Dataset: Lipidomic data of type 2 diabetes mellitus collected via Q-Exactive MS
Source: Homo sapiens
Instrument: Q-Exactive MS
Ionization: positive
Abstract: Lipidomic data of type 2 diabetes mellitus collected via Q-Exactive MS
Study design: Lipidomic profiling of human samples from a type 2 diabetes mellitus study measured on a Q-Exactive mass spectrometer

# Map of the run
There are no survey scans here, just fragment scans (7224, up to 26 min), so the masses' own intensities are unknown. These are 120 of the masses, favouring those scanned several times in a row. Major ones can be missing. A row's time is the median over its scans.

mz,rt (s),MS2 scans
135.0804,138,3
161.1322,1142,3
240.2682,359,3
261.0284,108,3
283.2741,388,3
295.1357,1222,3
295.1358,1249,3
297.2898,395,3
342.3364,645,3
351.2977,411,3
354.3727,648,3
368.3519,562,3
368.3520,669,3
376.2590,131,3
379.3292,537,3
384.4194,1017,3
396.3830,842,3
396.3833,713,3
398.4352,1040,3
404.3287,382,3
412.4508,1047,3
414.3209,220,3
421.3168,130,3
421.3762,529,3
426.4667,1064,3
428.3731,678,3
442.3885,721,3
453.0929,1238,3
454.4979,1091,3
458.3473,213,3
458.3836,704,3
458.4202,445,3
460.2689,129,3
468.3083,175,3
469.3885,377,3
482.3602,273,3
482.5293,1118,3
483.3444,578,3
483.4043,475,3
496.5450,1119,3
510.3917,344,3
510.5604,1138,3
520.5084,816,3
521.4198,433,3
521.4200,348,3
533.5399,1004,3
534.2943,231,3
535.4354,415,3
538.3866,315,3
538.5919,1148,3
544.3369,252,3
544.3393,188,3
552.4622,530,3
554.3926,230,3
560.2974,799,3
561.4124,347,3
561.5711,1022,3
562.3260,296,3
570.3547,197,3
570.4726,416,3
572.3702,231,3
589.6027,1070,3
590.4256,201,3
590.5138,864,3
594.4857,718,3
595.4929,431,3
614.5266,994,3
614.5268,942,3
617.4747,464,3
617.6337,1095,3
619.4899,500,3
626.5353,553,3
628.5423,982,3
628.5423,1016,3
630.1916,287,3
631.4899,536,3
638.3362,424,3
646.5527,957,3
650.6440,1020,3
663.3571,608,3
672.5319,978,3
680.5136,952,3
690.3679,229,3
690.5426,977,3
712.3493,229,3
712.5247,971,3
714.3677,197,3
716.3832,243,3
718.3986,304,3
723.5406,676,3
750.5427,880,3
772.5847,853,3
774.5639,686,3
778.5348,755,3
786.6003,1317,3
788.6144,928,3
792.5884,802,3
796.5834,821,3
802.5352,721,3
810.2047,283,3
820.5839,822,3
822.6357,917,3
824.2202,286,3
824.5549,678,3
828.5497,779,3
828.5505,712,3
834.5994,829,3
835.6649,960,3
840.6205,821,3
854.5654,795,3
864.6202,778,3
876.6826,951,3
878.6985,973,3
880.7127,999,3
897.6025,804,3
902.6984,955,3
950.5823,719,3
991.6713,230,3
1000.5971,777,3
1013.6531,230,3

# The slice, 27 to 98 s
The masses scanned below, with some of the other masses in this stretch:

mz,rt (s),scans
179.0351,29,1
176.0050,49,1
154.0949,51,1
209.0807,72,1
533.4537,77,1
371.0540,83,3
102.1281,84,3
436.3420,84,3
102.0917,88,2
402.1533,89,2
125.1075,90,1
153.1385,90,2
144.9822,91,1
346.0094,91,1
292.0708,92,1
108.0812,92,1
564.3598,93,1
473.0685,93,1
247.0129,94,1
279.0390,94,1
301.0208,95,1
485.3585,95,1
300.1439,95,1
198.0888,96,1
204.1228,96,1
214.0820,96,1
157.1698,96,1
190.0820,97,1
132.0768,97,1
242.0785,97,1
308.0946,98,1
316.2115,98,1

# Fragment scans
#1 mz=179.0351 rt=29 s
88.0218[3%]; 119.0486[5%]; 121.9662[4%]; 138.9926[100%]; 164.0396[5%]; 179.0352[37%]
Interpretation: Probably not a sample metabolite as such: iron adduct ion, FeC3H13N3O2+. Estimated probability 0.83.

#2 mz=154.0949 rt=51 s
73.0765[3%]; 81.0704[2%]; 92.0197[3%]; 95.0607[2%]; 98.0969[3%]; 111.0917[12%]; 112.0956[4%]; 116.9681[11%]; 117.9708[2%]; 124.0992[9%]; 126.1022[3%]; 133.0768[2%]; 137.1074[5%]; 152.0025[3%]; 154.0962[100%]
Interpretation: By mass alone: 73.0765 C3H9N2+.

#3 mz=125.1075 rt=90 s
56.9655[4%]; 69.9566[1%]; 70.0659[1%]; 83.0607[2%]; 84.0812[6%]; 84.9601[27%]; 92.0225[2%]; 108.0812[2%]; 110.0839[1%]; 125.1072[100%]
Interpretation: Best ion formula, uncertain: C7H13N2+.

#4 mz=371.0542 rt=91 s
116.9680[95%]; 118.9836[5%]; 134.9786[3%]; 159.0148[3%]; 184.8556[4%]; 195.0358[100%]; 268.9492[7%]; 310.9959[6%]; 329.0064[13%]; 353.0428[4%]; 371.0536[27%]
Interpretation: Reads as metal adduct ion. Estimated probability 0.78.

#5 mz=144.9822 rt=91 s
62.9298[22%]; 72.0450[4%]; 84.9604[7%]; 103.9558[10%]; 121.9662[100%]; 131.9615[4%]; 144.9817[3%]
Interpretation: Reads as inorganic or metal-containing ion. Estimated probability 0.80.

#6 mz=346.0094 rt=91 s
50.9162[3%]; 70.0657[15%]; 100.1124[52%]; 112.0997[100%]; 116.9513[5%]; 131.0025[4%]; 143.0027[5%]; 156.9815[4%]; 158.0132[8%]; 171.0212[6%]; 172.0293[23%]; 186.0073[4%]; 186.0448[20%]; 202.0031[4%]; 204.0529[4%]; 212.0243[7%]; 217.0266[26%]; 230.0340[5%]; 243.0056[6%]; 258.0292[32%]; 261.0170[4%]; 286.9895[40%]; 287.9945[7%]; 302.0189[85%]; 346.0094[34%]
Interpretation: By mass alone: 100.1124 C6H14N+, 70.0657 C4H8N+.

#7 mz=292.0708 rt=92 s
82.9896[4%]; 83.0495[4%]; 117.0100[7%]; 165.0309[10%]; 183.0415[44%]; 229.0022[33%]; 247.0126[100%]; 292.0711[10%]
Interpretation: Probably not a sample metabolite as such: calcium adduct ion, CaC9H18NO7+. Estimated probability 0.60.

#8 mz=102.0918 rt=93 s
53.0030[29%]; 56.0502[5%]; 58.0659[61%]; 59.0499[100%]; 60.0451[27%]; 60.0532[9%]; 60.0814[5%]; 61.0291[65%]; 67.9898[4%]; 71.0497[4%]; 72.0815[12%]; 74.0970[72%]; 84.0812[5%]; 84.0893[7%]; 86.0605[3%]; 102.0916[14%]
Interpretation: Mass differences fit CO to 74.0970, CH2O to 72.0815, C3H6 to 60.0451. By mass alone: 74.0970 C4H12N+, 60.0814 C3H10N+.

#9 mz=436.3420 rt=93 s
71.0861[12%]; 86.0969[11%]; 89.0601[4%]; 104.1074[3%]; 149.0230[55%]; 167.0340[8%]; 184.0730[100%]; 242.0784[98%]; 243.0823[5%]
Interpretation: By mass alone: 86.0969 C5H12N+, 71.0861 C5H11+.

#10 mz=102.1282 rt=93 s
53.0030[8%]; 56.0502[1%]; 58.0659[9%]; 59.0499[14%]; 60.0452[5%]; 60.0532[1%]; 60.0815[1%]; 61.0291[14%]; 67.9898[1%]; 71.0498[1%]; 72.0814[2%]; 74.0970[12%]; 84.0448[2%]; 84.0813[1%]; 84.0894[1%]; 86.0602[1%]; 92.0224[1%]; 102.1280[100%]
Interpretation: Mass differences fit C2H4 to 74.0970. By mass alone: 74.0970 C4H12N+, 72.0814 C4H10N+.

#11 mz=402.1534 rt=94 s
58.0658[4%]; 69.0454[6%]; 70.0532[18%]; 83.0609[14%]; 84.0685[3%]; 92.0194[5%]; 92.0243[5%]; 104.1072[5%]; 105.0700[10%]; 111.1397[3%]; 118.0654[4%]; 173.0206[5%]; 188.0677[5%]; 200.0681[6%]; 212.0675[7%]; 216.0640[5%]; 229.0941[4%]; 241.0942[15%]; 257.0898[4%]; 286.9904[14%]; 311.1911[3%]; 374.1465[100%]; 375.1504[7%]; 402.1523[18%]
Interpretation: By mass alone: 105.0700 C8H9+, 104.1072 C5H14NO+, 83.0609 C4H7N2+.

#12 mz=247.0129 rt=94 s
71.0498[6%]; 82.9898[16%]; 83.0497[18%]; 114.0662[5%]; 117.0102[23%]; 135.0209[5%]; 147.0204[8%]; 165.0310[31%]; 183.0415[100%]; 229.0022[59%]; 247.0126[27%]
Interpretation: Likely formula C5H12O7P2 ([M+H]+, ion C5H13O7P2+). Estimated probability 0.90.
Assigned peaks: 71.0498 C4H7O+ (loss of CH6O6P2); 82.9898 H4O3P+ (loss of C5H9O4P); 83.0497 C5H7O+; 135.0209 C4H8O3P+ (loss of CH5O4P); 147.0204 C5H8O3P+; 165.0310 C5H10O4P+ (loss of H3O3P); 229.0022 C5H11O6P2+ (loss of H2O); 247.0126 precursor

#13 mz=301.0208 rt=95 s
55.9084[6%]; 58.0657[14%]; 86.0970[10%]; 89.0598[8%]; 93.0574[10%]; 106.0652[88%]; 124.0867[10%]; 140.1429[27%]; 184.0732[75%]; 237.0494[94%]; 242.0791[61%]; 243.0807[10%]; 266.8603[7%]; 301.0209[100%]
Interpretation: By mass alone: 106.0652 C7H8N+, 89.0598 C4H9O2+, 86.0970 C5H12N+, 58.0657 C3H8N+.

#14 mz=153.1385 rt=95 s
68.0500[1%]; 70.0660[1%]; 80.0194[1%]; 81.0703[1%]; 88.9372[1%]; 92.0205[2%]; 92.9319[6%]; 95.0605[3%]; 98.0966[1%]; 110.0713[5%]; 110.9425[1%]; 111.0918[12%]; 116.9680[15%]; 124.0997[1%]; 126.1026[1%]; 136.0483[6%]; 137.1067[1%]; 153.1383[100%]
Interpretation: Ion formula C9H17N2+; adduct and structure open.

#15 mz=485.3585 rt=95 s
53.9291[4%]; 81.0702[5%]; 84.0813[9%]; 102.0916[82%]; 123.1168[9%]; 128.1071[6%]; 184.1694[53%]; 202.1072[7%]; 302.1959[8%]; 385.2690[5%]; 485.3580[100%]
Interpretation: Tentatively CC1(C)CC(OC(=O)CCC(=O)OC2CC(C)(C)N(CCO)C(C)(C)C2)CC(C)(C)N1CCO or a related isomer (C26H48N2O6, [M+H]+). Estimated probability 0.52. Likely class: Piperidines.
Ranked candidates for C26H48N2O6 [M+H]+: 40% CC1(C)CC(OC(=O)CCC(=O)OC2CC(C)(C)N(CCO)C(C)(C)C2)CC(C)(C)N1CCO; 3% CCON1C(C)(C)CC(OC(=O)CCC(=O)OC2CC(C)(C)N(OCC)C(C)(C)C2)CC1(C)C; 3% CC1(C)CC(O)CC(C)(C)N1CCOC(=O)CCC(=O)OC1CC(C)(C)N(CCO)C(C)(C)C1 (in silico); 3% CC(O)N1C(C)(C)CC(OC(=O)CCC(=O)OC2CC(C)(C)N(C(C)O)C(C)(C)C2)CC1(C)C; 51% none of these
Assigned peaks: 81.0702 C6H9+; 84.0813 C5H10N+; 102.0916 C5H12NO+; 123.1168 C9H15+; 128.1071 C7H14NO+; 184.1694 C11H22NO+; 202.1072 C9H16NO4+; 485.3580 precursor

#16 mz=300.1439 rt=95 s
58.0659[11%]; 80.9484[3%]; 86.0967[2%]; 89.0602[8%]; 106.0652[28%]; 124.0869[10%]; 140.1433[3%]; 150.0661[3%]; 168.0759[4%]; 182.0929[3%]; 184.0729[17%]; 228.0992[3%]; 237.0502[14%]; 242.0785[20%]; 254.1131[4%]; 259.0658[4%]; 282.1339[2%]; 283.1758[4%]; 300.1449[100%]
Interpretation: Candidate ion formulas, none certain: C14H22NO6+ 0.90. If right, neutral C14H21NO6, [M+H]+. Assuming C14H22NO6+: assigned ions: 282.1339 C14H20NO5+, 140.1433 C9H18N+, 106.0652 C7H8N+, 89.0602 C4H9O2+, 86.0967 C5H12N+, 58.0659 C3H8N+.

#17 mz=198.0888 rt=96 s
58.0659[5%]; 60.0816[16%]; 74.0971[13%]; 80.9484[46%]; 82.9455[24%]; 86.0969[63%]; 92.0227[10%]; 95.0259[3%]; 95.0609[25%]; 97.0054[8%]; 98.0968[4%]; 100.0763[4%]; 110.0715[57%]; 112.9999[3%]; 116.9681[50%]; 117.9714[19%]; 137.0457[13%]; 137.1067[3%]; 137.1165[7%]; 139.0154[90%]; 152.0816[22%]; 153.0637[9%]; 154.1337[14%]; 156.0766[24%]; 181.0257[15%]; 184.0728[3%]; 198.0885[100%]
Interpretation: Best ion formula, uncertain: C8H17KNO2+. This ion alone may not settle the call.

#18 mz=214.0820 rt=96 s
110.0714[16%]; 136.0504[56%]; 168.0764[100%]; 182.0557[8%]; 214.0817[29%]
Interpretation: [M+H]+ of C8H11N3O4, probably 3-(1H-imidazol-5-yl)-2-(methoxycarbonylamino)propanoic acid, COC(=O)NC(Cc1cnc[nH]1)C(=O)O. Estimated probability 0.75. Likely class: Carboxylic acids and derivatives.
Ranked candidates for C8H11N3O4 [M+H]+: 75% 3-(1H-imidazol-5-yl)-2-(methoxycarbonylamino)propanoic acid, COC(=O)NC(Cc1cnc[nH]1)C(=O)O; 25% none of these
Assigned peaks: 110.0714 C5H8N3+ histidine immonium; 136.0504 C6H6N3O+ (loss of C2H6O3); 168.0764 C7H10N3O2+ (loss of CH2O2); 182.0557 C7H8N3O3+ (loss of CH4O); 214.0817 precursor

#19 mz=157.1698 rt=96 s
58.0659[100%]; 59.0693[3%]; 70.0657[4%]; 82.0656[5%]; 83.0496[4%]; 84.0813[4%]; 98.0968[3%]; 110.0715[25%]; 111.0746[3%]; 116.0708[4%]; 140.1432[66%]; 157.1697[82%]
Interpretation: Tentatively 4-Amino-2,2,6,6-tetramethylpyridine, CC1(C)CC(N)CC(C)(C)N1 (C9H20N2, [M+H]+). Estimated probability 0.52.
Ranked candidates for C9H20N2 [M+H]+: 52% 4-Amino-2,2,6,6-tetramethylpyridine, CC1(C)CC(N)CC(C)(C)N1; 48% none of these
Assigned peaks: 58.0659 C3H8N+ (loss of C6H13N); 82.0656 C5H8N+; 140.1432 C9H18N+ (loss of NH3); 157.1697 precursor

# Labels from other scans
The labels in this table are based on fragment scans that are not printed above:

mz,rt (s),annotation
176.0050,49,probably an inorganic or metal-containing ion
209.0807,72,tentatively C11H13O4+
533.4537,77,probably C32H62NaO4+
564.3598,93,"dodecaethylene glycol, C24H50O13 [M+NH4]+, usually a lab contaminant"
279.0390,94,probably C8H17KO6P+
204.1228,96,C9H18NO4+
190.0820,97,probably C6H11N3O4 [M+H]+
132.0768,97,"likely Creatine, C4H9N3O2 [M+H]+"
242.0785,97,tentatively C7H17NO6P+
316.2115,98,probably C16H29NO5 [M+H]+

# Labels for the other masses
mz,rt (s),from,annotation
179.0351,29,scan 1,probably an iron adduct ion
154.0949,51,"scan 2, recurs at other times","unlabelled (perhaps background, or a peak's tail)"
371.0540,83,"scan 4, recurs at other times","probably a metal adduct ion (perhaps background, or a peak's tail)"
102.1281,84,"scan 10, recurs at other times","unlabelled (perhaps background, or a peak's tail)"
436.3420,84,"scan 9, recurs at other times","unlabelled (perhaps background, or a peak's tail)"
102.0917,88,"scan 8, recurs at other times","unlabelled (perhaps background, or a peak's tail)"
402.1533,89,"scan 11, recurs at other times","unlabelled (perhaps background, or a peak's tail)"
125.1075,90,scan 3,tentatively C7H13N2+
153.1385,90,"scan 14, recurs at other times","probably C9H17N2+ (perhaps background, or a peak's tail)"
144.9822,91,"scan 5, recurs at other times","probably an inorganic or metal-containing ion (perhaps background, or a peak's tail)"
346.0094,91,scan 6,unlabelled
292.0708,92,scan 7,probably a calcium adduct ion
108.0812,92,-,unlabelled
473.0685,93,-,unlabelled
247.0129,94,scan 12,probably C5H12O7P2 [M+H]+
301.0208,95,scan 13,unlabelled
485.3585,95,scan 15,"tentatively CC1(C)CC(OC(=O)CCC(=O)OC2CC(C)(C)N(CCO)C(C)(C)C2)CC(C)(C)N1CCO or an isomer, C26H48N2O6 [M+H]+, usually a lab contaminant"
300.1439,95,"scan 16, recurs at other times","unlabelled (perhaps background, or a peak's tail)"
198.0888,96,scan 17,tentatively C8H17KNO2+
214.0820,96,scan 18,"likely 3-(1H-imidazol-5-yl)-2-(methoxycarbonylamino)propanoic acid, C8H11N3O4 [M+H]+"
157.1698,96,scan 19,"tentatively 4-Amino-2,2,6,6-tetramethylpyridine, C9H20N2 [M+H]+, usually a lab contaminant"
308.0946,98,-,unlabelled